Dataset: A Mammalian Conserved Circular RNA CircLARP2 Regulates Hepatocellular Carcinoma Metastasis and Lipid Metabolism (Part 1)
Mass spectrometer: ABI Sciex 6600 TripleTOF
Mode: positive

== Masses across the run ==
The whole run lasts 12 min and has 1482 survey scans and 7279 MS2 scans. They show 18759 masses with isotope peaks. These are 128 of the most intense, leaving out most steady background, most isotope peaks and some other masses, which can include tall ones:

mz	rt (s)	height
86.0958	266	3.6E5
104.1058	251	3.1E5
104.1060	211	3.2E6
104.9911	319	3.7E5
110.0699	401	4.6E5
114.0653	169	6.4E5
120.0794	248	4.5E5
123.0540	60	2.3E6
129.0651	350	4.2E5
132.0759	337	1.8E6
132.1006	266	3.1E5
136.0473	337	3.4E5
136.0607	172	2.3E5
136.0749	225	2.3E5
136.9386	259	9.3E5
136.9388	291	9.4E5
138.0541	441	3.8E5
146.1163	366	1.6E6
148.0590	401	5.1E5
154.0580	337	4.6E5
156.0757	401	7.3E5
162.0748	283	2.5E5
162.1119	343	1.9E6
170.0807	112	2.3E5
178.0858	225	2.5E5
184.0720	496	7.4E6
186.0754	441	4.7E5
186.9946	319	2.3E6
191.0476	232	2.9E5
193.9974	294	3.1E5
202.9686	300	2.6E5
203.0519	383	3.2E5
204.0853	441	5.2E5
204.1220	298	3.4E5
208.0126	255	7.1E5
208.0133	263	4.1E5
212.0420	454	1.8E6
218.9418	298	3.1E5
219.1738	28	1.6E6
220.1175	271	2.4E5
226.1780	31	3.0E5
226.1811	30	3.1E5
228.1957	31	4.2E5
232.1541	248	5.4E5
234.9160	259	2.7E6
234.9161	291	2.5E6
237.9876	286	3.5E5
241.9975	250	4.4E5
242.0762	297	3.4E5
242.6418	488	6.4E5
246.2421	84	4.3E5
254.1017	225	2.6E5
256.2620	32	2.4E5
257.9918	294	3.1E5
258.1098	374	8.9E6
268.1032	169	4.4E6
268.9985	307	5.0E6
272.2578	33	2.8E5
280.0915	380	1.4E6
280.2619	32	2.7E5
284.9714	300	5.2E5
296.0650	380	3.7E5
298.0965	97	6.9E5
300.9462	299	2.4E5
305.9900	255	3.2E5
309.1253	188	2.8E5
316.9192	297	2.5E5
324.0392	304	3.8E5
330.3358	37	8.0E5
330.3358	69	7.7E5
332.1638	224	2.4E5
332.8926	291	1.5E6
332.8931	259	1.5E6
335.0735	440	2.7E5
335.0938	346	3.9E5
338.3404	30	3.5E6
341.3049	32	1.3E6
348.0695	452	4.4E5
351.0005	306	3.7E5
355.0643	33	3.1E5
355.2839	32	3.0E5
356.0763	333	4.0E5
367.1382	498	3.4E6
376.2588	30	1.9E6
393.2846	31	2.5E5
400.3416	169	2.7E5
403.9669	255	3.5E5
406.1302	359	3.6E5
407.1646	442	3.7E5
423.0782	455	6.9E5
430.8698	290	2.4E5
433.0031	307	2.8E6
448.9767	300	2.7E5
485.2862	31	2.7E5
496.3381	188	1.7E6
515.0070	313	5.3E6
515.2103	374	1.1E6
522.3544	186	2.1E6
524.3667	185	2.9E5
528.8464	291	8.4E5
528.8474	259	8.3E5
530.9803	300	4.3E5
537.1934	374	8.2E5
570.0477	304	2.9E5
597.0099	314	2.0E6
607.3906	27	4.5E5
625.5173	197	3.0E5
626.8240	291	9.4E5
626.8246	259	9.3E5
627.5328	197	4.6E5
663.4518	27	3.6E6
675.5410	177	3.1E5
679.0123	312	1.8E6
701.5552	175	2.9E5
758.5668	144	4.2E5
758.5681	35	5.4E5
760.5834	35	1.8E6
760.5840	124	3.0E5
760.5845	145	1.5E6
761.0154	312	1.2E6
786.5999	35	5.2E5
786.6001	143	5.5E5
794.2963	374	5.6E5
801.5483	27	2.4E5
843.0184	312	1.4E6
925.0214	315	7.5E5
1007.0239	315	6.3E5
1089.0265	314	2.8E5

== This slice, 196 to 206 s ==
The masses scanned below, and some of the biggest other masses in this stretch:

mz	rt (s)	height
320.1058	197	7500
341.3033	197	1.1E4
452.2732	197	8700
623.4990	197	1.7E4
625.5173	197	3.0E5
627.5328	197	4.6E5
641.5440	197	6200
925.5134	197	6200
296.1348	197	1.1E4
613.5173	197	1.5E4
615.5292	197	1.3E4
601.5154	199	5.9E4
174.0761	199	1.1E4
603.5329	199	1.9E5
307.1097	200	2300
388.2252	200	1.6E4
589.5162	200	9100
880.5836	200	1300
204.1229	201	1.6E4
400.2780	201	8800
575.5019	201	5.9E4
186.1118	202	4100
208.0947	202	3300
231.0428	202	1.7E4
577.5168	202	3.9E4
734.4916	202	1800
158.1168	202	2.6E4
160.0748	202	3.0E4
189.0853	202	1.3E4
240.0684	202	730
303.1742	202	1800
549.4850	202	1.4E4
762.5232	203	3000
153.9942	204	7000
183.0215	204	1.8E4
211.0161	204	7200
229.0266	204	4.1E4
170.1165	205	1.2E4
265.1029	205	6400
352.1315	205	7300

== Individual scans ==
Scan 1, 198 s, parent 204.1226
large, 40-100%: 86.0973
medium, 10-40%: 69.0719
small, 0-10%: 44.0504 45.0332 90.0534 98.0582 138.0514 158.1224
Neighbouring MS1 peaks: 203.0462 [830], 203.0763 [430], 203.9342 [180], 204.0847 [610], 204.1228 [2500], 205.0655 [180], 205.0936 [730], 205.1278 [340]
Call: The ion is C9H18NO4+. (p = 1.00). Likely class: Carboxylic acids and derivatives.
Annotated peaks: 44.0504: C2H6N+ | 45.0332: C2H5O+ | 86.0973: C5H12N+

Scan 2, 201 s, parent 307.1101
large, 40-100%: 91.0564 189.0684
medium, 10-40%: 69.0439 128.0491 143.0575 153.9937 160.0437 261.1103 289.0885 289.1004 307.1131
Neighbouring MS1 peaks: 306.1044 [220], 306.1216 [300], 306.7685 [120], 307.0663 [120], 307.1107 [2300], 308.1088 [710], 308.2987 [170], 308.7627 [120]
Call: Neutral losses: H2O to 289.1004. Small ions: 69.0439 C3H5N2+.

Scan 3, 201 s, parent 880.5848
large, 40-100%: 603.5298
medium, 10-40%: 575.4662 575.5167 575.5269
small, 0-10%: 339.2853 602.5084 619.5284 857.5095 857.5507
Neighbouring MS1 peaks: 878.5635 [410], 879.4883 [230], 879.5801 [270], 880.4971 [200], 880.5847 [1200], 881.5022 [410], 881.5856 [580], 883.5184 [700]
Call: Lipid: PI 36:2 (C45H83O13P, [M+NH4]+). Only the total of carbons and double bonds is known.
Annotated peaks: 575.4662: C36H63O5+ | 575.5167: C34H72O4P+ | 602.5084: C38H68NO4+ | 619.5284: C39H71O5+

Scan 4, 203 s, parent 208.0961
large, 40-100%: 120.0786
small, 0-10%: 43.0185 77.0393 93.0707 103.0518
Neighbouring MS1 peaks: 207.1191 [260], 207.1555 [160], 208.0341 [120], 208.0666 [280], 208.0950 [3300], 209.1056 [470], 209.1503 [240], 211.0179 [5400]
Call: Level 2: N-acetylphenylalanine | C11H13NO3 | [M+H]+ | CC(=O)NC(Cc1ccccc1)C(=O)O No standard was run, so an isomer is possible.
Annotated peaks: 43.0185: C2H3O+ | 77.0393: C6H5+ phenyl

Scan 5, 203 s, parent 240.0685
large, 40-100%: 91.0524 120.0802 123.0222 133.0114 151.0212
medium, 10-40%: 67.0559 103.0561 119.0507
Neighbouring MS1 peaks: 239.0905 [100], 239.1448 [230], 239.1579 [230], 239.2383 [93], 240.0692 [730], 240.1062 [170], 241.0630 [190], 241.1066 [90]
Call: Ranked ion formulas (unconfirmed): C11H14NO3S+ 0.86. The first would be C11H13NO3S as [M+H]+. If C11H14NO3S+: assigned ions: 151.0212 C8H7OS+, 133.0114 C8H5S+, 120.0802 C8H10N+, 103.0561 C5H11S+.

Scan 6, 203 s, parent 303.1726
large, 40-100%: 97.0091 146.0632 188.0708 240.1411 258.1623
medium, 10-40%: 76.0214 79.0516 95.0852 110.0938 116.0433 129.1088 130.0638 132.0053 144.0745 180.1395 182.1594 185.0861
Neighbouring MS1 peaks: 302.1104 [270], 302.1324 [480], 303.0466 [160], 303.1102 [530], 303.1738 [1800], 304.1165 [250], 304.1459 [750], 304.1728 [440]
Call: Ranked ion formulas (unconfirmed): C14H27N2O3S+ 0.14.

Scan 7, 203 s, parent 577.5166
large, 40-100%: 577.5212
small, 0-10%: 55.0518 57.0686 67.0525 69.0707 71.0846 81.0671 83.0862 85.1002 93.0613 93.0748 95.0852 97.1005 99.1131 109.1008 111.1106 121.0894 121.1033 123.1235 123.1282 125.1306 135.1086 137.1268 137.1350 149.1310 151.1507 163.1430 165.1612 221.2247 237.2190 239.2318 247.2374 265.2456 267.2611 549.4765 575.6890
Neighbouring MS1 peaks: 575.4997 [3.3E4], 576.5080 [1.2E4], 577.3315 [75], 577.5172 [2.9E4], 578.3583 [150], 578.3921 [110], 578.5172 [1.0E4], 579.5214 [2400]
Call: Tentative composition C37H69O4+.

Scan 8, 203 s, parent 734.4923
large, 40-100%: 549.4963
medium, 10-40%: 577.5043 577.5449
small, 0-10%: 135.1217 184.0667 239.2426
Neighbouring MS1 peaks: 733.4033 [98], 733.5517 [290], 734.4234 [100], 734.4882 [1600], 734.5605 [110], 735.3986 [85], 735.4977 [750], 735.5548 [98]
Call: C38H73NO10P+; most likely C38H72NO10P as [M+H]+. No structure assigned. (p = 0.80).
Annotated peaks: 549.4963: C32H70O4P+ | 577.5043: C33H69O7+

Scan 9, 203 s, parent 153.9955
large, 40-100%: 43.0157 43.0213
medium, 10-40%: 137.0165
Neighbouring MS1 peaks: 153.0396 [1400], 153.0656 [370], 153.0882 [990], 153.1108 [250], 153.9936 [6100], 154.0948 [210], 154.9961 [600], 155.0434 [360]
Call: The ion is C6H4NO2S+. Possibly formed in the source. Some main peaks are unassigned, so the spectrum may be mixed.

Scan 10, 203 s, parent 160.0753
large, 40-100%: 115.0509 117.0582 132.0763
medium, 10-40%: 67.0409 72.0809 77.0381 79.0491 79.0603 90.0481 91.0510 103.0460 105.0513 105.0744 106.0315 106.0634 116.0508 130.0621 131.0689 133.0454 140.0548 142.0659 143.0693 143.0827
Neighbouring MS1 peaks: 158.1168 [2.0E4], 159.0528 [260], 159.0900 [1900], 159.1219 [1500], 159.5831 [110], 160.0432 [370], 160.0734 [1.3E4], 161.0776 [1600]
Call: The ion is C10H10NO+. Some main peaks are unassigned, so the spectrum may be mixed.

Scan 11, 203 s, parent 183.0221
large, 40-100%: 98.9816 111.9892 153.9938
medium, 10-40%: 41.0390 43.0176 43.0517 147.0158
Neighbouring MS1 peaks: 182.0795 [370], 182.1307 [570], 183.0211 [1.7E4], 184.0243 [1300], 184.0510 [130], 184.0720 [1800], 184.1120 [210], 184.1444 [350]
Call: Likely inorganic or metal-containing ion. A better scan would help confirm this. (p = 0.78)

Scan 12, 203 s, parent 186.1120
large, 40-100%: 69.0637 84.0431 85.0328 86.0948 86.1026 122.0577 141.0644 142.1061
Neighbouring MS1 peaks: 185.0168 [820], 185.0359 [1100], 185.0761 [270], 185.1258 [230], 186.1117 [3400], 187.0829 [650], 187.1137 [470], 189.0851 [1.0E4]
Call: The ion is C9H16NO3+. A better scan would help confirm this. Some main peaks are unassigned, so the spectrum may be mixed.

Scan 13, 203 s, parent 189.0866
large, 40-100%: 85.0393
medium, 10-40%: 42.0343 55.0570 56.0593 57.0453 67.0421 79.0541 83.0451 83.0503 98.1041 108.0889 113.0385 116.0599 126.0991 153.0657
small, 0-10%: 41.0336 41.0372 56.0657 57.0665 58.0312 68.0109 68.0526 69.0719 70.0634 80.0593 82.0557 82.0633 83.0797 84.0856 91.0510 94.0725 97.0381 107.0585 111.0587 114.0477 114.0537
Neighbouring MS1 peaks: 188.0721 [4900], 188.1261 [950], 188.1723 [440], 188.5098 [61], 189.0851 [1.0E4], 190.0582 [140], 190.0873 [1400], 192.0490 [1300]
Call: Tentative composition C7H13N2O4+. (p = 0.80).
Annotated peaks: 41.0372: C3H5+ | 42.0343: C2H4N+ | 57.0453: C2H5N2+ | 79.0541: C6H7+ | 83.0503: C5H7O+ | 85.0393: C3H5N2O+ | 91.0510: C2H7N2O2+ (C5H6O2 lost) | 97.0381: C4H5N2O+ (C3H8O3 lost) | 114.0537: C5H8NO2+ (C2H5NO2 lost) | 153.0657: C7H9N2O2+ (2 H2O lost)

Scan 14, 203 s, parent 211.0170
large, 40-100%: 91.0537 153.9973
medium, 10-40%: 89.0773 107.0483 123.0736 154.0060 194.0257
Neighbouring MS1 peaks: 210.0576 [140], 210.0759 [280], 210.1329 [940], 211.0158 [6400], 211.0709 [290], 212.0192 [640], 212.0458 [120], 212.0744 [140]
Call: The ion is C8H7N2O3S+. This ion alone may not settle the call.

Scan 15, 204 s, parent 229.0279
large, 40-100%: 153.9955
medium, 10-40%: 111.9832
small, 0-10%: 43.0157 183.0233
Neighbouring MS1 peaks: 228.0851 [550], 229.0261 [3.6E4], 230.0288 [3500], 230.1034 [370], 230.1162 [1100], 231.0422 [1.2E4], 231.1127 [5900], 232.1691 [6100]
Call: C8H9N2O4S+; most likely C8H8N2O4S as [M+H]+. No structure assigned. (p = 0.74).
Annotated peaks: 153.9955: C6H4NO2S+ (C2H5NO2 lost)

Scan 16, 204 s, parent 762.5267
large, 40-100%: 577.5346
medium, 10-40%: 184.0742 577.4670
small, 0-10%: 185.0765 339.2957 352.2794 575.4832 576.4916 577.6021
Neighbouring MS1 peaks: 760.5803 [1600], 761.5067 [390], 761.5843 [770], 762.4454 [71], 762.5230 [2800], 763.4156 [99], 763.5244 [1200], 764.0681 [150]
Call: C40H77NO10P+; most likely C40H76NO10P as [M+H]+. No structure assigned. (p = 0.84) Likely class: Glycerophospholipids. A better scan would help confirm this.

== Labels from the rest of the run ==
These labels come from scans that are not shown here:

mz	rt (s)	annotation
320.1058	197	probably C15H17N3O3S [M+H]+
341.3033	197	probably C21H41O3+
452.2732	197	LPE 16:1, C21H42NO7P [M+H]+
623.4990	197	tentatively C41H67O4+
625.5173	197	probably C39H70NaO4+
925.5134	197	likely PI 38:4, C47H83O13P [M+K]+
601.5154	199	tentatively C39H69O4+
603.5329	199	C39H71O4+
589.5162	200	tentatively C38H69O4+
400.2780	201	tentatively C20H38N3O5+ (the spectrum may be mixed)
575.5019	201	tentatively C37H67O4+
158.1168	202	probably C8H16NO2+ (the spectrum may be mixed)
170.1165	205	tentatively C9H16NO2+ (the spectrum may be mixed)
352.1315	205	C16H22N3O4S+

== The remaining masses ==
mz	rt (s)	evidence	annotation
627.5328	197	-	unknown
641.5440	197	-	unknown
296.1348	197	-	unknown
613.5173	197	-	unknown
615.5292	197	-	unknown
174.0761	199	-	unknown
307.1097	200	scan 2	unknown
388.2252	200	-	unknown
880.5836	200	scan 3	PI 36:2, C45H83O13P [M+NH4]+
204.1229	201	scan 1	C9H18NO4+
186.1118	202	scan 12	probably C9H16NO3+ (the spectrum may be mixed)
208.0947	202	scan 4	putatively N-acetylphenylalanine, C11H13NO3 [M+H]+
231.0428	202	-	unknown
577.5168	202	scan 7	tentatively C37H69O4+
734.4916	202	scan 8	probably C38H72NO10P [M+H]+
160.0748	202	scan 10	probably C10H10NO+ (the spectrum may be mixed)
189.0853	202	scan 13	tentatively C7H13N2O4+
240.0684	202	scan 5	unknown
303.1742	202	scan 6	unknown
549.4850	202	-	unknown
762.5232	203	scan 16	probably C40H76NO10P [M+H]+
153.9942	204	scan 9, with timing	C6H4NO2S+, probably an in-source fragment of the molecule that gives 229.0266 (C8H8N2O4S)
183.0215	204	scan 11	probably an inorganic or metal-containing ion
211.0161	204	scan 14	probably C8H7N2O3S+
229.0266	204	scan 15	probably C8H8N2O4S [M+H]+
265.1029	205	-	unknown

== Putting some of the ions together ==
- At 204 s, 2 masses probably come from one molecule, C8H8N2O4S: 229.0266 [M+H]+ and 153.9942 fragment.